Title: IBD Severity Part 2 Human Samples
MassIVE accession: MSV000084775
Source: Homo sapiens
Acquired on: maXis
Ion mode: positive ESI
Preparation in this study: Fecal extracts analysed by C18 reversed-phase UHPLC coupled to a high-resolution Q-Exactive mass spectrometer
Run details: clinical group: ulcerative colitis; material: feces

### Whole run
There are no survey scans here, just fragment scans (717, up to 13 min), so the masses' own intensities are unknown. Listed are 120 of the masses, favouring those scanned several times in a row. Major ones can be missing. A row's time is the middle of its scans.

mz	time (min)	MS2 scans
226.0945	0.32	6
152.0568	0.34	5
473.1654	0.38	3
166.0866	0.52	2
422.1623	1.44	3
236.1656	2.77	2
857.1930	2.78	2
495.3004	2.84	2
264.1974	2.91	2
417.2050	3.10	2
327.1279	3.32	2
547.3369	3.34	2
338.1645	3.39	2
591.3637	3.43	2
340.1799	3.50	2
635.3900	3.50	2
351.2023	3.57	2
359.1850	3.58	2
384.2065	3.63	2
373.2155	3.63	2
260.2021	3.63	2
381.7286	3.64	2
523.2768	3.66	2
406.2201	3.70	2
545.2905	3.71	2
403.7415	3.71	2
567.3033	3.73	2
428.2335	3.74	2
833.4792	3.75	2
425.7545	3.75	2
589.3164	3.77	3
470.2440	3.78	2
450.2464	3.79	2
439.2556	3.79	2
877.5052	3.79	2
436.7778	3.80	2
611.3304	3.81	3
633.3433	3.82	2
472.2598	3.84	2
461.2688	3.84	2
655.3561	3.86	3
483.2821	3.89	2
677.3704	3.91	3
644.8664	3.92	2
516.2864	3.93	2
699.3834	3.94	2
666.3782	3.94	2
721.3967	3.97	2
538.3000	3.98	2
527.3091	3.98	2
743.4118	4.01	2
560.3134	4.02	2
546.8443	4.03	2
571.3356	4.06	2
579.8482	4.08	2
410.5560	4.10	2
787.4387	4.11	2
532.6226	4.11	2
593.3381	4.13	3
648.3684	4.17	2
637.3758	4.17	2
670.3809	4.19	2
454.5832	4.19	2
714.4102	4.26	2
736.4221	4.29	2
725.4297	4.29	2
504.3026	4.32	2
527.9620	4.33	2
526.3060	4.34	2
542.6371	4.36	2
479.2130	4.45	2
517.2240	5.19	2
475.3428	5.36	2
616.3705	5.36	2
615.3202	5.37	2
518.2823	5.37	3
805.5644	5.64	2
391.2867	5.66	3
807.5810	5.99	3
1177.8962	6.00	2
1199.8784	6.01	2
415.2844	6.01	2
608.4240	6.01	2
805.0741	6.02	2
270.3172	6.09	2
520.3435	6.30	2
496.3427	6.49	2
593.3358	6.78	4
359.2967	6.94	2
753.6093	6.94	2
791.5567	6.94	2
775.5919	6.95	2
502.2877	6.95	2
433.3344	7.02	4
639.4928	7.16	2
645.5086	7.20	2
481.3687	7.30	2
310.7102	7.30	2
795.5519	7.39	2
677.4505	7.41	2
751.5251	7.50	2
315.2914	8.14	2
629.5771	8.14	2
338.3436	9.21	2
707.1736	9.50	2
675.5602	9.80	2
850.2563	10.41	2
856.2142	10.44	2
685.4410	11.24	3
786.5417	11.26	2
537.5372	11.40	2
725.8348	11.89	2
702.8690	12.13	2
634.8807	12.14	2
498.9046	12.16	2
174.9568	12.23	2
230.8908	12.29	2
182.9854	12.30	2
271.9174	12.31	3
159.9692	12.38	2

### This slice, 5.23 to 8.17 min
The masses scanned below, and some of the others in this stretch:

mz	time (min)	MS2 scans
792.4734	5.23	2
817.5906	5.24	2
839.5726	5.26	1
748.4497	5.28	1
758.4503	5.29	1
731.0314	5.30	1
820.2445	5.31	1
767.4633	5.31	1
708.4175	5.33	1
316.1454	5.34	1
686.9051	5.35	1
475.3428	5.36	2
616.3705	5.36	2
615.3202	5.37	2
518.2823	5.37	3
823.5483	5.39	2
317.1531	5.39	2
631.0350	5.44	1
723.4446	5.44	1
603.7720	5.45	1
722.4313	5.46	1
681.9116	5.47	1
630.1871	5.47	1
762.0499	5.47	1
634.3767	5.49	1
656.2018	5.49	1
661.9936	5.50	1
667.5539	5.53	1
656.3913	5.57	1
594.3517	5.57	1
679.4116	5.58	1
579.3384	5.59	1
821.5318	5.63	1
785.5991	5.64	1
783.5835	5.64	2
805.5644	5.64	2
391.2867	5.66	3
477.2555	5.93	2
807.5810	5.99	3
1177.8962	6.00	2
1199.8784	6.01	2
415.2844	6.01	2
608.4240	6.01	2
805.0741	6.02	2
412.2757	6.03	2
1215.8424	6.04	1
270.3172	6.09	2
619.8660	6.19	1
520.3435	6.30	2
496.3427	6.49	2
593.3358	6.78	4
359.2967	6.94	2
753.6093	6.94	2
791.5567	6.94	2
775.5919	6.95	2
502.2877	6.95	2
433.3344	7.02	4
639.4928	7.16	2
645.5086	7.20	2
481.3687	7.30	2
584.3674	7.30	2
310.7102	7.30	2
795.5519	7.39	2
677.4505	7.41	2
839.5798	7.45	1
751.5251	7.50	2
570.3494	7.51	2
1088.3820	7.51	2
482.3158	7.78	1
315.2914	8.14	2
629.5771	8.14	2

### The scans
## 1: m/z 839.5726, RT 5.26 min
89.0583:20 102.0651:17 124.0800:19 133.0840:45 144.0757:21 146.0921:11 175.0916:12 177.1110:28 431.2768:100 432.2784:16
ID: Tentative composition C48H80NaO10+. This scan alone may not settle the call.
Peak formulas, by exact mass:
- 431.2768 C26H39O5+

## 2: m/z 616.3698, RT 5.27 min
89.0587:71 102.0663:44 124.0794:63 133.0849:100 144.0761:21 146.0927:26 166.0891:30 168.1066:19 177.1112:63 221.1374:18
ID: Small ions: 133.0849 C6H13O3+, 89.0587 C4H9O2+. Often a marker: 133.0849 (polyethylene glycol unit), 89.0587 (polyethylene glycol unit); isomers are possible.

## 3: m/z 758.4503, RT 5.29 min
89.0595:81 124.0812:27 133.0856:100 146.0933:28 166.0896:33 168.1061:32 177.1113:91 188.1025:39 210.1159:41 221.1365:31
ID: Small ions: 133.0856 C6H13O3+, 89.0595 C4H9O2+. Often a marker: 133.0856 (polyethylene glycol unit), 89.0595 (polyethylene glycol unit); isomers are possible.

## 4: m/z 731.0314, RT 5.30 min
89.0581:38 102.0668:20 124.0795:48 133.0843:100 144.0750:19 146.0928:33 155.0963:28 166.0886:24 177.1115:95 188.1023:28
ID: Small ions: 144.0750 C5H10N3O2+, 89.0581 C4H9O2+. Often a marker: 89.0581 (polyethylene glycol unit); isomers are possible.

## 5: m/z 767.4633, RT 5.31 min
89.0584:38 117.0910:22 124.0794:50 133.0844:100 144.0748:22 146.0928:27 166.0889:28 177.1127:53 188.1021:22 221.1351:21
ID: Tentatively HO-PEG17-OH, OCCOCCOCCOCCOCCOCCOCCOCCOCCOCCOCCOCCOCCOCCOCCOCCOCCO (C34H70O18, [M+H]+).

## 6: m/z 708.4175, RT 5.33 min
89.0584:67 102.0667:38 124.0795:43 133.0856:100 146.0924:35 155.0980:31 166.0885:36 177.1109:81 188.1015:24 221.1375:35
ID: Small ions: 133.0856 C6H13O3+, 89.0584 C4H9O2+. Often a marker: 133.0856 (polyethylene glycol unit), 89.0584 (polyethylene glycol unit); isomers are possible.

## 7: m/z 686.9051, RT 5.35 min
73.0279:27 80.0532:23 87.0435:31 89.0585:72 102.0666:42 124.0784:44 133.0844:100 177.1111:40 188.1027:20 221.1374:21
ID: Small ions: 89.0585 C4H9O2+, 87.0435 C4H7O2+, 73.0279 C3H5O2+. Often a marker: 89.0585 (polyethylene glycol unit); isomers are possible.

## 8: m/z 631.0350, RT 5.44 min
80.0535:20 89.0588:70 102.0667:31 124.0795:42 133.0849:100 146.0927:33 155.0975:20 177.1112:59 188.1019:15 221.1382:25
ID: Small ions: 133.0849 C6H13O3+, 89.0588 C4H9O2+. Often a marker: 133.0849 (polyethylene glycol unit), 89.0588 (polyethylene glycol unit); isomers are possible.

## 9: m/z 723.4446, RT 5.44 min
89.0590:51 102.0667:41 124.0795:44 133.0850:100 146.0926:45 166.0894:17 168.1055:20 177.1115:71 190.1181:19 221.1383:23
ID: Likely HO-PEG16-OH, OCCOCCOCCOCCOCCOCCOCCOCCOCCOCCOCCOCCOCCOCCOCCOCCO or a close isomer (C32H66O17, [M+H]+).
Candidates for C32H66O17 [M+H]+, with the chance of each:
- 0.43 HO-PEG16-OH, OCCOCCOCCOCCOCCOCCOCCOCCOCCOCCOCCOCCOCCOCCOCCOCCO
- 0.57 none of these
Peak formulas, by exact mass:
- 89.0590 C4H9O2+
- 133.0850 C6H13O3+

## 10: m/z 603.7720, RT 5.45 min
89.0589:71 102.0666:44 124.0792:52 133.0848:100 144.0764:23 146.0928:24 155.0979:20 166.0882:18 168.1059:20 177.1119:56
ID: Small ions: 133.0848 C6H13O3+, 89.0589 C4H9O2+. Often a marker: 133.0848 (polyethylene glycol unit), 89.0589 (polyethylene glycol unit); isomers are possible.

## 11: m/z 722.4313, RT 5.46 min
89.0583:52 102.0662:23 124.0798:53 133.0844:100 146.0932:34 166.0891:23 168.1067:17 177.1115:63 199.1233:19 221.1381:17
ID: Small ions: 89.0583 C4H9O2+. Often a marker: 89.0583 (polyethylene glycol unit); isomers are possible.

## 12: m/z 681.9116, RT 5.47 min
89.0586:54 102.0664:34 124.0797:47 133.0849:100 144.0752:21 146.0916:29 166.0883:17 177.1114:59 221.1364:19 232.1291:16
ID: Small ions: 144.0752 C5H10N3O2+, 133.0849 C6H13O3+, 89.0586 C4H9O2+. Often a marker: 133.0849 (polyethylene glycol unit), 89.0586 (polyethylene glycol unit); isomers are possible.

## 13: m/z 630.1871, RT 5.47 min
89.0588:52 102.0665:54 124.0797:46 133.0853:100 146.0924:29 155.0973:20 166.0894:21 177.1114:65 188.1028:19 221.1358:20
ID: Small ions: 133.0853 C6H13O3+, 89.0588 C4H9O2+. Often a marker: 133.0853 (polyethylene glycol unit), 89.0588 (polyethylene glycol unit); isomers are possible.

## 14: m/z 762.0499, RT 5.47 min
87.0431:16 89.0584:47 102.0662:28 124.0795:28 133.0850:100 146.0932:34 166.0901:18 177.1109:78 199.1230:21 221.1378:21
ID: Small ions: 133.0850 C6H13O3+, 89.0584 C4H9O2+, 87.0431 C4H7O2+. Often a marker: 133.0850 (polyethylene glycol unit), 89.0584 (polyethylene glycol unit); isomers are possible.

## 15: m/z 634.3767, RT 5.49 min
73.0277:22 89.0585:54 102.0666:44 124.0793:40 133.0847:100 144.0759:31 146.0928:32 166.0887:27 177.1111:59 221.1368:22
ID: Small ions: 89.0585 C4H9O2+, 73.0277 C3H5O2+. Often a marker: 89.0585 (polyethylene glycol unit); isomers are possible.

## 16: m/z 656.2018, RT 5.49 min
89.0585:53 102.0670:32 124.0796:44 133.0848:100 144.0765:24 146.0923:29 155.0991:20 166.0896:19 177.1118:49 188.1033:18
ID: Small ions: 133.0848 C6H13O3+, 89.0585 C4H9O2+. Often a marker: 133.0848 (polyethylene glycol unit), 89.0585 (polyethylene glycol unit); isomers are possible.

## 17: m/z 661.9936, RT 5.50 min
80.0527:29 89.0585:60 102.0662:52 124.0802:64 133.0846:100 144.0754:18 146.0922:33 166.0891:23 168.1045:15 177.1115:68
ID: Small ions: 144.0754 C5H10N3O2+, 89.0585 C4H9O2+. Often a marker: 89.0585 (polyethylene glycol unit); isomers are possible.

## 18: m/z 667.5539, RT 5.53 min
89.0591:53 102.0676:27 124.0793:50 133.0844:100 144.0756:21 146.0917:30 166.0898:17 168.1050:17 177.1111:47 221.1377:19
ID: Tentative composition C40H75O7+.

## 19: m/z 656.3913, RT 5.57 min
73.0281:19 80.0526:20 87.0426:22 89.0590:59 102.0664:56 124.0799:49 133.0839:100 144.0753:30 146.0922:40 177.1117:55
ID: Small ions: 144.0753 C5H10N3O2+, 89.0590 C4H9O2+, 87.0426 C4H7O2+, 73.0281 C3H5O2+. Often a marker: 89.0590 (polyethylene glycol unit); isomers are possible.

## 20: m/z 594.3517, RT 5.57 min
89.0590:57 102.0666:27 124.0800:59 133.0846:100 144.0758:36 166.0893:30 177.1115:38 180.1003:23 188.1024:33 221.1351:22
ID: Small ions: 89.0590 C4H9O2+. Often a marker: 89.0590 (polyethylene glycol unit); isomers are possible.

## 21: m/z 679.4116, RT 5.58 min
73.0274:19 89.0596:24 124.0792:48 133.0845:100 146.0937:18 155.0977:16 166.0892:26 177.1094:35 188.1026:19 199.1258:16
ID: Small ions: 89.0596 C4H9O2+, 73.0274 C3H5O2+. Often a marker: 89.0596 (polyethylene glycol unit); isomers are possible.

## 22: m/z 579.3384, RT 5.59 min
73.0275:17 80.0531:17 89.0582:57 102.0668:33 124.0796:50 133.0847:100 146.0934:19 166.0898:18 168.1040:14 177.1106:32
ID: Small ions: 89.0582 C4H9O2+, 73.0275 C3H5O2+. Often a marker: 89.0582 (polyethylene glycol unit); isomers are possible.

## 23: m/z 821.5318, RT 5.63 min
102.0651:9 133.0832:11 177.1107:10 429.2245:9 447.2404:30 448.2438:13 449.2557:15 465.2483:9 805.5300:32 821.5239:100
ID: Small ions: 102.0651 C3H8N3O+.

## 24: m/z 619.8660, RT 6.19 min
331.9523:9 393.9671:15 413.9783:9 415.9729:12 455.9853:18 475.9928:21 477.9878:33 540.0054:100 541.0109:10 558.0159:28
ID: Likely inorganic or metal-containing ion.

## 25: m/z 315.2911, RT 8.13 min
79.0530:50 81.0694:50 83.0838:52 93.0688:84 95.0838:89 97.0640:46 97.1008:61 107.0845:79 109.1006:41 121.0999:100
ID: Ion C19H39O3+, likely [M+H]+ of C19H38O3; structure open.
Peak formulas, by exact mass:
- 79.0530 C6H7+
- 81.0694 C6H9+
- 93.0688 C7H9+
- 95.0838 C7H11+
- 97.0640 C6H9O+
- 97.1008 C7H13+
- 107.0845 C8H11+
- 109.1006 C8H13+
- 121.0999 C9H13+

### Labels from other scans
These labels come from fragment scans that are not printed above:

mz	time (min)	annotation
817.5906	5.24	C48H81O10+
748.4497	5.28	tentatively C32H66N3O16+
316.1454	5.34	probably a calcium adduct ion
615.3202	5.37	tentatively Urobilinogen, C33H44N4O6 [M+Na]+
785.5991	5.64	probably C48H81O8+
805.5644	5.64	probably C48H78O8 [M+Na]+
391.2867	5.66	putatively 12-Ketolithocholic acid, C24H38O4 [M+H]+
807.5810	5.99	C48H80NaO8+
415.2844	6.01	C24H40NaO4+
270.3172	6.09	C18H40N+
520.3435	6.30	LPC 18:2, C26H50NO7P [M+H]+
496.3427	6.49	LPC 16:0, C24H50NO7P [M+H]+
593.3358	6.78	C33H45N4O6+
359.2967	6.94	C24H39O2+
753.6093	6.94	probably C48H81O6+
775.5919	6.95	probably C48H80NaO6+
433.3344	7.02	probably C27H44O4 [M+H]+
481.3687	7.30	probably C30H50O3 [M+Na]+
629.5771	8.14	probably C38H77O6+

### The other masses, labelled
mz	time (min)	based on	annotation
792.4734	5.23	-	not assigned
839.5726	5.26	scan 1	tentatively C48H80NaO10+
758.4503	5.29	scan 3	not assigned
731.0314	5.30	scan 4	not assigned
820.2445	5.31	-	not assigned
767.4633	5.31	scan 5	tentatively HO-PEG17-OH, C34H70O18 [M+H]+, usually a lab contaminant
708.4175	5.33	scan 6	not assigned
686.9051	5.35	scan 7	not assigned
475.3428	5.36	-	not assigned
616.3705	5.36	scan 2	not assigned
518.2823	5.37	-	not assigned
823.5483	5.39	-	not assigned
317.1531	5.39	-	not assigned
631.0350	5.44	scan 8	not assigned
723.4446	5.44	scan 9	likely HO-PEG16-OH or an isomer, C32H66O17 [M+H]+, usually a lab contaminant
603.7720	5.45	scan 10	not assigned
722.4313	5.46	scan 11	not assigned
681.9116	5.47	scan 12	not assigned
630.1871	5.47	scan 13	not assigned
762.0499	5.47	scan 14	not assigned
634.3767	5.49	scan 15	not assigned
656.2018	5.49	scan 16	not assigned
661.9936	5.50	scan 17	not assigned
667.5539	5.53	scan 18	tentatively C40H75O7+
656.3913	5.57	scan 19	not assigned
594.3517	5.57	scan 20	not assigned
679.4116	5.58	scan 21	not assigned
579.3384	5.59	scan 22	not assigned
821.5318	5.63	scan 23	not assigned
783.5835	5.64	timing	probably [M+H]+ of the molecule that gives 805.5644 (C48H78O8)
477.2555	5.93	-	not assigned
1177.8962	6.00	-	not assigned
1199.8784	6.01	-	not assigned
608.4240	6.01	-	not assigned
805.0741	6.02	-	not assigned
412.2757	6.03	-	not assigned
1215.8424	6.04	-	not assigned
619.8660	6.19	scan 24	probably an inorganic or metal-containing ion
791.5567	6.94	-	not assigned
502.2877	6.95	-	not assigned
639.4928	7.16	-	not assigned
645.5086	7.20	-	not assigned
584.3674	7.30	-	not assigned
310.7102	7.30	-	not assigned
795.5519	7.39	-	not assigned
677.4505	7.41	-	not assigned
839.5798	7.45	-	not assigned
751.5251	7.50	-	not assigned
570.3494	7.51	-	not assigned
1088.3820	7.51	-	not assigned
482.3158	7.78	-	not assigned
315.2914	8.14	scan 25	probably C19H38O3 [M+H]+

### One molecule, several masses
- At 5.64 min, 2 masses probably come from one molecule, C48H78O8: 805.5644 [M+Na]+ and 783.5835 [M+H]+.